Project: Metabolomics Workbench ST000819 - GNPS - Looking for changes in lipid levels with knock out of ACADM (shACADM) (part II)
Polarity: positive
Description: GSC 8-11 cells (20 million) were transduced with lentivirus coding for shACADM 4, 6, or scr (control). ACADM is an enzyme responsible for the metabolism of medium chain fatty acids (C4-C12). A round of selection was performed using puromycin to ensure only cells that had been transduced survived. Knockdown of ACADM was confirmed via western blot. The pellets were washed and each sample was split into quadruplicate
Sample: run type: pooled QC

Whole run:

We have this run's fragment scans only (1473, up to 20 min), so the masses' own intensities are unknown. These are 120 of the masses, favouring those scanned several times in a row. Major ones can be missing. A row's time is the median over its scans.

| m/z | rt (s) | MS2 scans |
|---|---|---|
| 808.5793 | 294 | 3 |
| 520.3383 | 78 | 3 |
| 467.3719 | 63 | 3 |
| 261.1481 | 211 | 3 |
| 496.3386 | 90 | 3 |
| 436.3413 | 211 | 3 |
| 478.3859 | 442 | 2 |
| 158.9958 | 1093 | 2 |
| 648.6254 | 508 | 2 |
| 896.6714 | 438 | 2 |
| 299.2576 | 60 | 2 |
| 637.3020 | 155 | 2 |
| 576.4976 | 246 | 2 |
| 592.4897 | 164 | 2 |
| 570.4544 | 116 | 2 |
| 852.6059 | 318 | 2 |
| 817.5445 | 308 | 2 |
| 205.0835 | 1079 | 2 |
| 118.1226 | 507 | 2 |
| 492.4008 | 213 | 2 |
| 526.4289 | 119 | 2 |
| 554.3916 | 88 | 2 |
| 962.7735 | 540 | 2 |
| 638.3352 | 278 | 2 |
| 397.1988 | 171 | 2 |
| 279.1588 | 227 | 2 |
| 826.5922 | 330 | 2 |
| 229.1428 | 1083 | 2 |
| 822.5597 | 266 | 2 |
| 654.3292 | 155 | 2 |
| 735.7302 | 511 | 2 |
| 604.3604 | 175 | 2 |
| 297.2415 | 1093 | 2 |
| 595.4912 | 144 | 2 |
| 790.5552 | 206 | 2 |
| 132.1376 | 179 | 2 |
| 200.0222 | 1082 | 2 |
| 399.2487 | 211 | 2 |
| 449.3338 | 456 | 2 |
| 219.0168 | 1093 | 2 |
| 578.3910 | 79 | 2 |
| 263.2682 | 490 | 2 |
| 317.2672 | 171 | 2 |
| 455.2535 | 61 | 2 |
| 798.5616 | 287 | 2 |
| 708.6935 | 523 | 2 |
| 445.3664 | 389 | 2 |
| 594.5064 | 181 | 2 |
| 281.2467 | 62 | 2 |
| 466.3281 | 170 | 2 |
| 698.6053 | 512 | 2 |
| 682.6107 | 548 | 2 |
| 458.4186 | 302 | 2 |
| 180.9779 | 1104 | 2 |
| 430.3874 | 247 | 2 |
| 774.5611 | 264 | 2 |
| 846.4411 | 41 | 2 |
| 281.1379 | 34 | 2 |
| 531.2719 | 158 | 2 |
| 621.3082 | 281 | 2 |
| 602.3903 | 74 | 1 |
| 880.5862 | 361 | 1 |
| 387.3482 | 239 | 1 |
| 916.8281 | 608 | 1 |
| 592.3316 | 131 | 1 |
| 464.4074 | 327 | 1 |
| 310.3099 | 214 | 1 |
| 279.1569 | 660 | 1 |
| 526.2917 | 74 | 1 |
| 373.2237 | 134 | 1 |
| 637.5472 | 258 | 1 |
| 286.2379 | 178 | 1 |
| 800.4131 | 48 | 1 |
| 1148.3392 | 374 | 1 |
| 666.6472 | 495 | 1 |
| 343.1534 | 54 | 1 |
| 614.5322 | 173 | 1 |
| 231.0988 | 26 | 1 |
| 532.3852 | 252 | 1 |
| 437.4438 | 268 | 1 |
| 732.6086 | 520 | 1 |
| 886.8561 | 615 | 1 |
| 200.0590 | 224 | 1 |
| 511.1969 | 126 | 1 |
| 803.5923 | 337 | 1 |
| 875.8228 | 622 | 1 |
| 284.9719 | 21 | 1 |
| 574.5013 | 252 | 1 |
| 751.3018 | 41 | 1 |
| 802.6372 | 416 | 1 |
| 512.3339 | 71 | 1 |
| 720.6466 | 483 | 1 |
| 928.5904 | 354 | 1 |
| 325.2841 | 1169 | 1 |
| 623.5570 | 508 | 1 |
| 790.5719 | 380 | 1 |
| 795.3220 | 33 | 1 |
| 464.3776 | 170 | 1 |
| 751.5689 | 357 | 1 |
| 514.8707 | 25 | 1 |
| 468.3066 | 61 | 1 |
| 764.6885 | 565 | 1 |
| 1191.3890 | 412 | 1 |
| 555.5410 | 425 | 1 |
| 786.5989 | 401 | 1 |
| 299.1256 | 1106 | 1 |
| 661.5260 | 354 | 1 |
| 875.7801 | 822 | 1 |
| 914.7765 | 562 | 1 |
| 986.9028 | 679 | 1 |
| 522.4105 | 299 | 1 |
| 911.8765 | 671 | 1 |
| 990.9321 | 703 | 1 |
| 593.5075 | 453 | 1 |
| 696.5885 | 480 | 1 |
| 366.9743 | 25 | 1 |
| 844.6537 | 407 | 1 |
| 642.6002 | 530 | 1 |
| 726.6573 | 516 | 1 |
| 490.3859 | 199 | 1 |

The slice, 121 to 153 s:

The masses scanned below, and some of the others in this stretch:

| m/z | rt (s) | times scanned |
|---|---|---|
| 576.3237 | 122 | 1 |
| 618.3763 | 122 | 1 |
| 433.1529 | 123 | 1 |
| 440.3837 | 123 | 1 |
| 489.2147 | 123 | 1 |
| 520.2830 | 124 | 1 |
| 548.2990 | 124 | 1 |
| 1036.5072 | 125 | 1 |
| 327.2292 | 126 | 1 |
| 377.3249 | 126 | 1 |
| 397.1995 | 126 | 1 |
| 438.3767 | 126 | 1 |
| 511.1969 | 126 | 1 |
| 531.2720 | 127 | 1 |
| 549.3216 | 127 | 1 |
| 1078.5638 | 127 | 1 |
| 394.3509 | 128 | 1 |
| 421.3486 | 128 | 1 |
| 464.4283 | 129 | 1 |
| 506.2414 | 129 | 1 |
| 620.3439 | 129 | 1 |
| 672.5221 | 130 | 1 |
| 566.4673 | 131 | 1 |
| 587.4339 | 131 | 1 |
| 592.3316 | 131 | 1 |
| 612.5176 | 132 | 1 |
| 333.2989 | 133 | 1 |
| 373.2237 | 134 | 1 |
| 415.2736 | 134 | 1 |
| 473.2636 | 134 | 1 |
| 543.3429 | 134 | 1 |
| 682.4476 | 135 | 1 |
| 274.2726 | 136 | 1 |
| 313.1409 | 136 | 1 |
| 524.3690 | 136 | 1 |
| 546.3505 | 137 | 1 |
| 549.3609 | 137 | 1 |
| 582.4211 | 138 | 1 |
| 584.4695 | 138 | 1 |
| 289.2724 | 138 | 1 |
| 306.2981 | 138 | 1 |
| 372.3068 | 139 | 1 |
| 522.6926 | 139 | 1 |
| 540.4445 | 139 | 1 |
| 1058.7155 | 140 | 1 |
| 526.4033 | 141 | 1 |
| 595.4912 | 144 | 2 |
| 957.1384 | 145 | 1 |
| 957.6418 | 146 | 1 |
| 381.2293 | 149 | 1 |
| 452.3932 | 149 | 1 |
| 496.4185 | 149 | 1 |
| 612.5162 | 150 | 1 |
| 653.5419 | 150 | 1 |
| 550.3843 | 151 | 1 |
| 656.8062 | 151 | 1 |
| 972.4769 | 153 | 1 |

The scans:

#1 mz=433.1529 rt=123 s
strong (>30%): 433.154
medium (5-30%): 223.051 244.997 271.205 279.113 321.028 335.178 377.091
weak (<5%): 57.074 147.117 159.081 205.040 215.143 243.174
Neutral losses: C4H8 to 377.091, H3PO4 to 335.178. By mass alone: 147.117 C11H15+. Formula: undetermined. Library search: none.

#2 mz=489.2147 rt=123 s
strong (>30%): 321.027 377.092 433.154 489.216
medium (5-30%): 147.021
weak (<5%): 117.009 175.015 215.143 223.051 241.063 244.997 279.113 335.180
Neutral losses: C4H8 to 433.154. Best ion formula, uncertain: C23H39O7P2+. Another ion of the same compound would help confirm this.

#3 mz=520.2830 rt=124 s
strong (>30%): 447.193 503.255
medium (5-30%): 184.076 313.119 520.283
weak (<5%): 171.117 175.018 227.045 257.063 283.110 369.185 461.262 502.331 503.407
Candidate ion formulas, none certain: C27H42N3O5S+ 0.14. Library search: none.

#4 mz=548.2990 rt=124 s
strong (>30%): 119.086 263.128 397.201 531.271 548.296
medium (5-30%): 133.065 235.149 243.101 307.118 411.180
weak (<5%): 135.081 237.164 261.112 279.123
Likely formula C33H38O6 ([M+NH4]+, ion C33H42NO6+).

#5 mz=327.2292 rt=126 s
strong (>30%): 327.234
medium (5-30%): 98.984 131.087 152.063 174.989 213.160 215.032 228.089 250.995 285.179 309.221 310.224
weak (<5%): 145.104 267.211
Neutral losses: H2O to 309.221, C2H4O2 to 267.211. Best ion formula, uncertain: C22H31O2+.

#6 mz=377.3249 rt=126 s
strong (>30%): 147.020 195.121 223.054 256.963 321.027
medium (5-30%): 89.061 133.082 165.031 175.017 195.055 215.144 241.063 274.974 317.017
Likely formula C21H44O5 ([M+H]+, ion C21H45O5+).

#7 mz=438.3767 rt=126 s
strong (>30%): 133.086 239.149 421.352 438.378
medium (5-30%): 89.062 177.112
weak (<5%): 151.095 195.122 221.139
Likely formula C23H48O6 ([M+NH4]+, ion C23H52NO6+).
Possible structures for C23H48O6 [M+NH4]+ (probability): 2-[2-[2-[2-(2-tridecoxyethoxy)ethoxy]ethoxy]ethoxy]ethanol, CCCCCCCCCCCCCOCCOCCOCCOCCOCCO 20% | CCCCCCCCCCCC(C)OCCOCCOCCOCCOCCO (in silico) 8% | CC(C)CC(C)CCCC(C)CCOCCOCCOCCOCCOCCO 3% | something else 69%

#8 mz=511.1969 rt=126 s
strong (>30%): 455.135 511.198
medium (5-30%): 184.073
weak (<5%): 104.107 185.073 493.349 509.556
Neutral losses: C4H8 to 455.135. Likely formula C23H38O7P2 ([M+Na]+, ion C23H38NaO7P2+). Another ion of the same compound would help confirm this.

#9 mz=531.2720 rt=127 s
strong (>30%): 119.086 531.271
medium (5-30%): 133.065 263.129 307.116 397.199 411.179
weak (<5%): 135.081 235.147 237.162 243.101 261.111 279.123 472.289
Appears at about the same time as scan 4, and the two masses fit one molecule, C33H38O6, as [M+NH4]+ there and [M+H]+ here. That would make the ion C33H39O6+.

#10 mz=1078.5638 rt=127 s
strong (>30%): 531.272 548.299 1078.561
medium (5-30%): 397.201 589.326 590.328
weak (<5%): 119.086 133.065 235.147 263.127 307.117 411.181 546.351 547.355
Appears at about the same time as scan 4, and together they fit one molecule, C33H38O6, as [M+NH4]+ there and [2M+NH4]+ here. The ion is then C66H80NO12+.

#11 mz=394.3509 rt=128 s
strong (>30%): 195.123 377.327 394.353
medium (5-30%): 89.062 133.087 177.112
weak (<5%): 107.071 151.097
Elutes with scan 6, and the two masses fit one molecule, C21H44O5, as [M+H]+ there and [M+NH4]+ here. So this ion is probably C21H48NO5+.
Possible structures for C21H44O5 [M+NH4]+ (probability): 2-[2-[2-(2-tridecoxyethoxy)ethoxy]ethoxy]ethanol, CCCCCCCCCCCCCOCCOCCOCCOCCO 26% | 2-[2-[2-[2-(11-methyldodecoxy)ethoxy]ethoxy]ethoxy]ethanol, CC(C)CCCCCCCCCCOCCOCCOCCOCCO 3% | something else 71%

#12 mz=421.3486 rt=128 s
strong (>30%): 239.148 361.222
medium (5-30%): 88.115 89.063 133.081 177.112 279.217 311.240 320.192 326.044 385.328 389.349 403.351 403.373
Comes out with scan 7, and together they fit one molecule, C23H48O6, as [M+NH4]+ there and [M+H]+ here. So this ion is probably C23H49O6+.

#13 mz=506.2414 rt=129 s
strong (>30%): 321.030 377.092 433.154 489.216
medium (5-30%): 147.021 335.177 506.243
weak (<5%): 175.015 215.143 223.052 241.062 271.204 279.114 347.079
Comes out with scan 8, and together they fit one molecule, C23H38O7P2, as [M+Na]+ there and [M+NH4]+ here. That would make the ion C23H42NO7P2+.
Possible structures for C23H38O7P2 [M+NH4]+ (probability): CC(C)(C)c1cc(C(C)(C)C)c(OP2OCC3(CO2)COP(=O)(O)OC3)c(C(C)(C)C)c1 (in silico) 18% | something else 82%

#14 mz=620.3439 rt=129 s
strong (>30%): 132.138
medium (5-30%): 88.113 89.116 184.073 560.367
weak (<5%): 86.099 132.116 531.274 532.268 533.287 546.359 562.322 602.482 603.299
By mass alone: 132.138 C7H18NO+, 88.113 C5H14N+. Formula: undetermined. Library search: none.

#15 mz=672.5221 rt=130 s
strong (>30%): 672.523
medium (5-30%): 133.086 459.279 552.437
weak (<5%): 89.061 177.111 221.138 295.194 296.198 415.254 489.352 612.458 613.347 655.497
Neutral losses: NH3 to 655.497. Likely formula C34H70O11 ([M+NH4]+, ion C34H74NO11+).
Possible structures for C34H70O11 [M+NH4]+ (probability): CCCCCCCCCCCCCCOCCOCCOCCOCCOCCOCCOCCOCCOCCOCCO 35% | CCCCCCCCCCCCC(C)OCCOCCOCCOCCOCCOCCOCCOCCOCCOCCO (in silico) 5% | something else 60%

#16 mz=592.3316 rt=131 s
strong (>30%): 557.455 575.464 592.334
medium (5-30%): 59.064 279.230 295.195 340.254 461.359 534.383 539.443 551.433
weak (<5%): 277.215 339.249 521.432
Best ion formula, uncertain: C30H52NNaO7P+. The call may need more than this one scan.

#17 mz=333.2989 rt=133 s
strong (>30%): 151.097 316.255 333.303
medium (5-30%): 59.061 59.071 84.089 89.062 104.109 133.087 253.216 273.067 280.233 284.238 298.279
Best ion formula, uncertain: C19H41O4+. The call may need more than this one scan.

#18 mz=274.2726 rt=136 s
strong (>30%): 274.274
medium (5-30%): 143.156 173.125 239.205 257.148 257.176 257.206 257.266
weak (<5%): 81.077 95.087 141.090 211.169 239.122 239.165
Best ion formula, uncertain: C16H36NO2+.

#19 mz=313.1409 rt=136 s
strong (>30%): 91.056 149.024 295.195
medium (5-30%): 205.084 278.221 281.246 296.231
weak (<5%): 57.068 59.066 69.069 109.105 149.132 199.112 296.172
Composition C19H21O4+; not identified further. This scan alone may not settle the call.

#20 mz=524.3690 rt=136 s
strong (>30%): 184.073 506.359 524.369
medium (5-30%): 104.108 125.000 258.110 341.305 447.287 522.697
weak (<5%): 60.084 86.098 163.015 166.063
Level 3: LPC 18:0 | C26H54NO7P | [M+H]+.

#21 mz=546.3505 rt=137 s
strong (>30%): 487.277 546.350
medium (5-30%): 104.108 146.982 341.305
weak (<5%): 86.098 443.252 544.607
Comes out with scan 20, and the two masses fit one molecule, C26H54NO7P, as [M+H]+ there and [M+Na]+ here. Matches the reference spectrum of LPC 18:0: C26H54NO7P, ion [M+Na]+.

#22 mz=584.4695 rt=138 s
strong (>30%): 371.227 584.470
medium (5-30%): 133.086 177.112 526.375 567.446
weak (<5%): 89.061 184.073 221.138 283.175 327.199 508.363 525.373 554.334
Neutral losses: NH3 to 567.446. Tentatively CCCCCCCCCCCCCCOCCOCCOCCOCCOCCOCCOCCOCCO or a related isomer (C30H62O9, [M+NH4]+).
Possible structures for C30H62O9 [M+NH4]+ (probability): CCCCCCCCCCCCCCOCCOCCOCCOCCOCCOCCOCCOCCO 39% | CCCCCCCCCCCCC(C)OCCOCCOCCOCCOCCOCCOCCOCCO (in silico) 5% | something else 56%

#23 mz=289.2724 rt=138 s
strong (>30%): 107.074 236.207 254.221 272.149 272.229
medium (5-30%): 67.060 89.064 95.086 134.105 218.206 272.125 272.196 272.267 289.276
Best ion formula, uncertain: C17H37O3+. Another ion of the same compound would help confirm this. Some main peaks are unassigned, so the spectrum may be mixed.

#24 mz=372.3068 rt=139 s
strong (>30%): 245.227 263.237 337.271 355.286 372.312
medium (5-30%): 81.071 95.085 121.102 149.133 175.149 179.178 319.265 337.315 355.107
[M+NH4]+ of MG 18:2, C21H38O4.

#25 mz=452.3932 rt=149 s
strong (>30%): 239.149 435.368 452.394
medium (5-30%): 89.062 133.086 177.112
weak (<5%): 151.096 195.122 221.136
Likely formula C24H50O6 ([M+NH4]+, ion C24H54NO6+).
Possible structures for C24H50O6 [M+NH4]+ (probability): CCCCCCCCCCCCCCOCCOCCOCCOCCOCCO 43% | CCCCCCCCCCCCC(C)OCCOCCOCCOCCOCCO (in silico) 5% | something else 52%

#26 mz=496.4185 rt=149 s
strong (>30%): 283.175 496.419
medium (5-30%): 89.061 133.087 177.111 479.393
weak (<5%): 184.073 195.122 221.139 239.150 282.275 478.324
Likely formula C26H54O7 ([M+NH4]+, ion C26H58NO7+).

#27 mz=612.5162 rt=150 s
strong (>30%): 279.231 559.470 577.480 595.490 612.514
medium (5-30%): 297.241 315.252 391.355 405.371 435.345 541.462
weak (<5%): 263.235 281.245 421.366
Likely formula C36H66O6 ([M+NH4]+, ion C36H70NO6+).

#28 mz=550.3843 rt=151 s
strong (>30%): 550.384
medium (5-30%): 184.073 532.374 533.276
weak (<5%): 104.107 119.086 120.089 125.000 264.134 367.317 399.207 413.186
[M+H]+ of LPC 20:1, C28H56NO7P (rule-based lipid annotation).

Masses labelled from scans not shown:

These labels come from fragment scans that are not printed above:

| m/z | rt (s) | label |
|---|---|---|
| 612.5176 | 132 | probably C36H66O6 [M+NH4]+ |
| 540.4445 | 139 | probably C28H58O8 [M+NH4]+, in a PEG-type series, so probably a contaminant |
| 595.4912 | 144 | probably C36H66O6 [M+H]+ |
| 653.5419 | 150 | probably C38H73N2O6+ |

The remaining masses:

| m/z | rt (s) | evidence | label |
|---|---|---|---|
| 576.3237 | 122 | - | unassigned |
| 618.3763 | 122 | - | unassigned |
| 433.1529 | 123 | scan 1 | unassigned |
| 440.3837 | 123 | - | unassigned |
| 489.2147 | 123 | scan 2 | tentatively C23H39O7P2+ |
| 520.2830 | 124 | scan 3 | unassigned |
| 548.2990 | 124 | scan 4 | probably C33H38O6 [M+NH4]+ |
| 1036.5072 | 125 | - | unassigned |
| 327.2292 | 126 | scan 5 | tentatively C22H31O2+ |
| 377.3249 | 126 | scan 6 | probably C21H44O5 [M+H]+ |
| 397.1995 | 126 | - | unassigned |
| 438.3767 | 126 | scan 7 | probably C23H48O6 [M+NH4]+, in a PEG-type series, so probably a contaminant |
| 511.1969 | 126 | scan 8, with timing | probably [M+Na]+ of the molecule that gives 506.2414 (C23H38O7P2) |
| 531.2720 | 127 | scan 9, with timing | probably [M+H]+ of the molecule that gives 548.2990 (C33H38O6) |
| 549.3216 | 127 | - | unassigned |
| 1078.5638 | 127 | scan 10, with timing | probably [2M+NH4]+ of the molecule that gives 548.2990 (C33H38O6) |
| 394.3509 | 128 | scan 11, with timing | probably [M+NH4]+ of the molecule that gives 377.3249 (C21H44O5) |
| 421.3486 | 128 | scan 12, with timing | probably [M+H]+ of the molecule that gives 438.3767 (C23H48O6), in a PEG-type series, so probably a contaminant |
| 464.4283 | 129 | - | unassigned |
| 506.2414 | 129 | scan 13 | probably C23H38O7P2 [M+NH4]+ |
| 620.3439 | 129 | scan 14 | unassigned |
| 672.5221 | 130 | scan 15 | probably C34H70O11 [M+NH4]+ |
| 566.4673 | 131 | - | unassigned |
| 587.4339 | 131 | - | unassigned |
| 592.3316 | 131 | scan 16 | tentatively C30H52NNaO7P+ |
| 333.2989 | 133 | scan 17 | tentatively C19H41O4+ |
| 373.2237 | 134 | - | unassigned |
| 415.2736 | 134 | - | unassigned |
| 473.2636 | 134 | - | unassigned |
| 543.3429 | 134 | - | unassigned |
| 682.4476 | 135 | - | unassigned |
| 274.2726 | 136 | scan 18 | tentatively C16H36NO2+ |
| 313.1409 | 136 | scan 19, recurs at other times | probably C19H21O4+ (perhaps background, or a peak's tail) |
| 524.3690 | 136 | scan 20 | LPC 18:0, C26H54NO7P [M+H]+ |
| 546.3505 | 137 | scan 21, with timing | probably [M+Na]+ of the molecule that gives 524.3690 (LPC 18:0) |
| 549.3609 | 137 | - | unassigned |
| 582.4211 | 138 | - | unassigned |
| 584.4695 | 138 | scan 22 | tentatively CCCCCCCCCCCCCCOCCOCCOCCOCCOCCOCCOCCOCCO or an isomer, C30H62O9 [M+NH4]+, usually a lab contaminant |
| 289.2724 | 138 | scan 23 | tentatively C17H37O3+ (the spectrum may be mixed) |
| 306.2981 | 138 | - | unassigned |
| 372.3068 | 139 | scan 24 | MG 18:2, C21H38O4 [M+NH4]+ |
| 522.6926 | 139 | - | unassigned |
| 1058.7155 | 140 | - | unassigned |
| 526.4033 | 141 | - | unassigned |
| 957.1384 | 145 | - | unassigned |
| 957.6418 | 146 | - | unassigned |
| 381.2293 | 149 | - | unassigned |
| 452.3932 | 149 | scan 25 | probably C24H50O6 [M+NH4]+, in a PEG-type series, so probably a contaminant |
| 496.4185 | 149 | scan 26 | probably C26H54O7 [M+NH4]+, in a PEG-type series, so probably a contaminant |
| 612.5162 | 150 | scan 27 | probably C36H66O6 [M+NH4]+ |
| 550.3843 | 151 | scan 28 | LPC 20:1, C28H56NO7P [M+H]+ |
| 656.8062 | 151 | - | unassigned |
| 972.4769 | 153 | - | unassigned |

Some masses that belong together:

- At 124 s, 3 masses probably come from one molecule, C33H38O6: 548.2990 [M+NH4]+, 531.2720 [M+H]+ and 1078.5638 [2M+NH4]+.
- At 126 s, 2 masses probably come from one molecule, C21H44O5: 377.3249 [M+H]+ and 394.3509 [M+NH4]+.
- At 126 s, 2 masses probably come from one molecule, C23H48O6, in a PEG-type series, so probably a contaminant: 438.3767 [M+NH4]+ and 421.3486 [M+H]+.
- At 129 s, 2 masses probably come from one molecule, C23H38O7P2: 506.2414 [M+NH4]+ and 511.1969 [M+Na]+.
- At 136 s, 2 masses probably come from one molecule, LPC 18:0 (C26H54NO7P): 524.3690 [M+H]+ and 546.3505 [M+Na]+.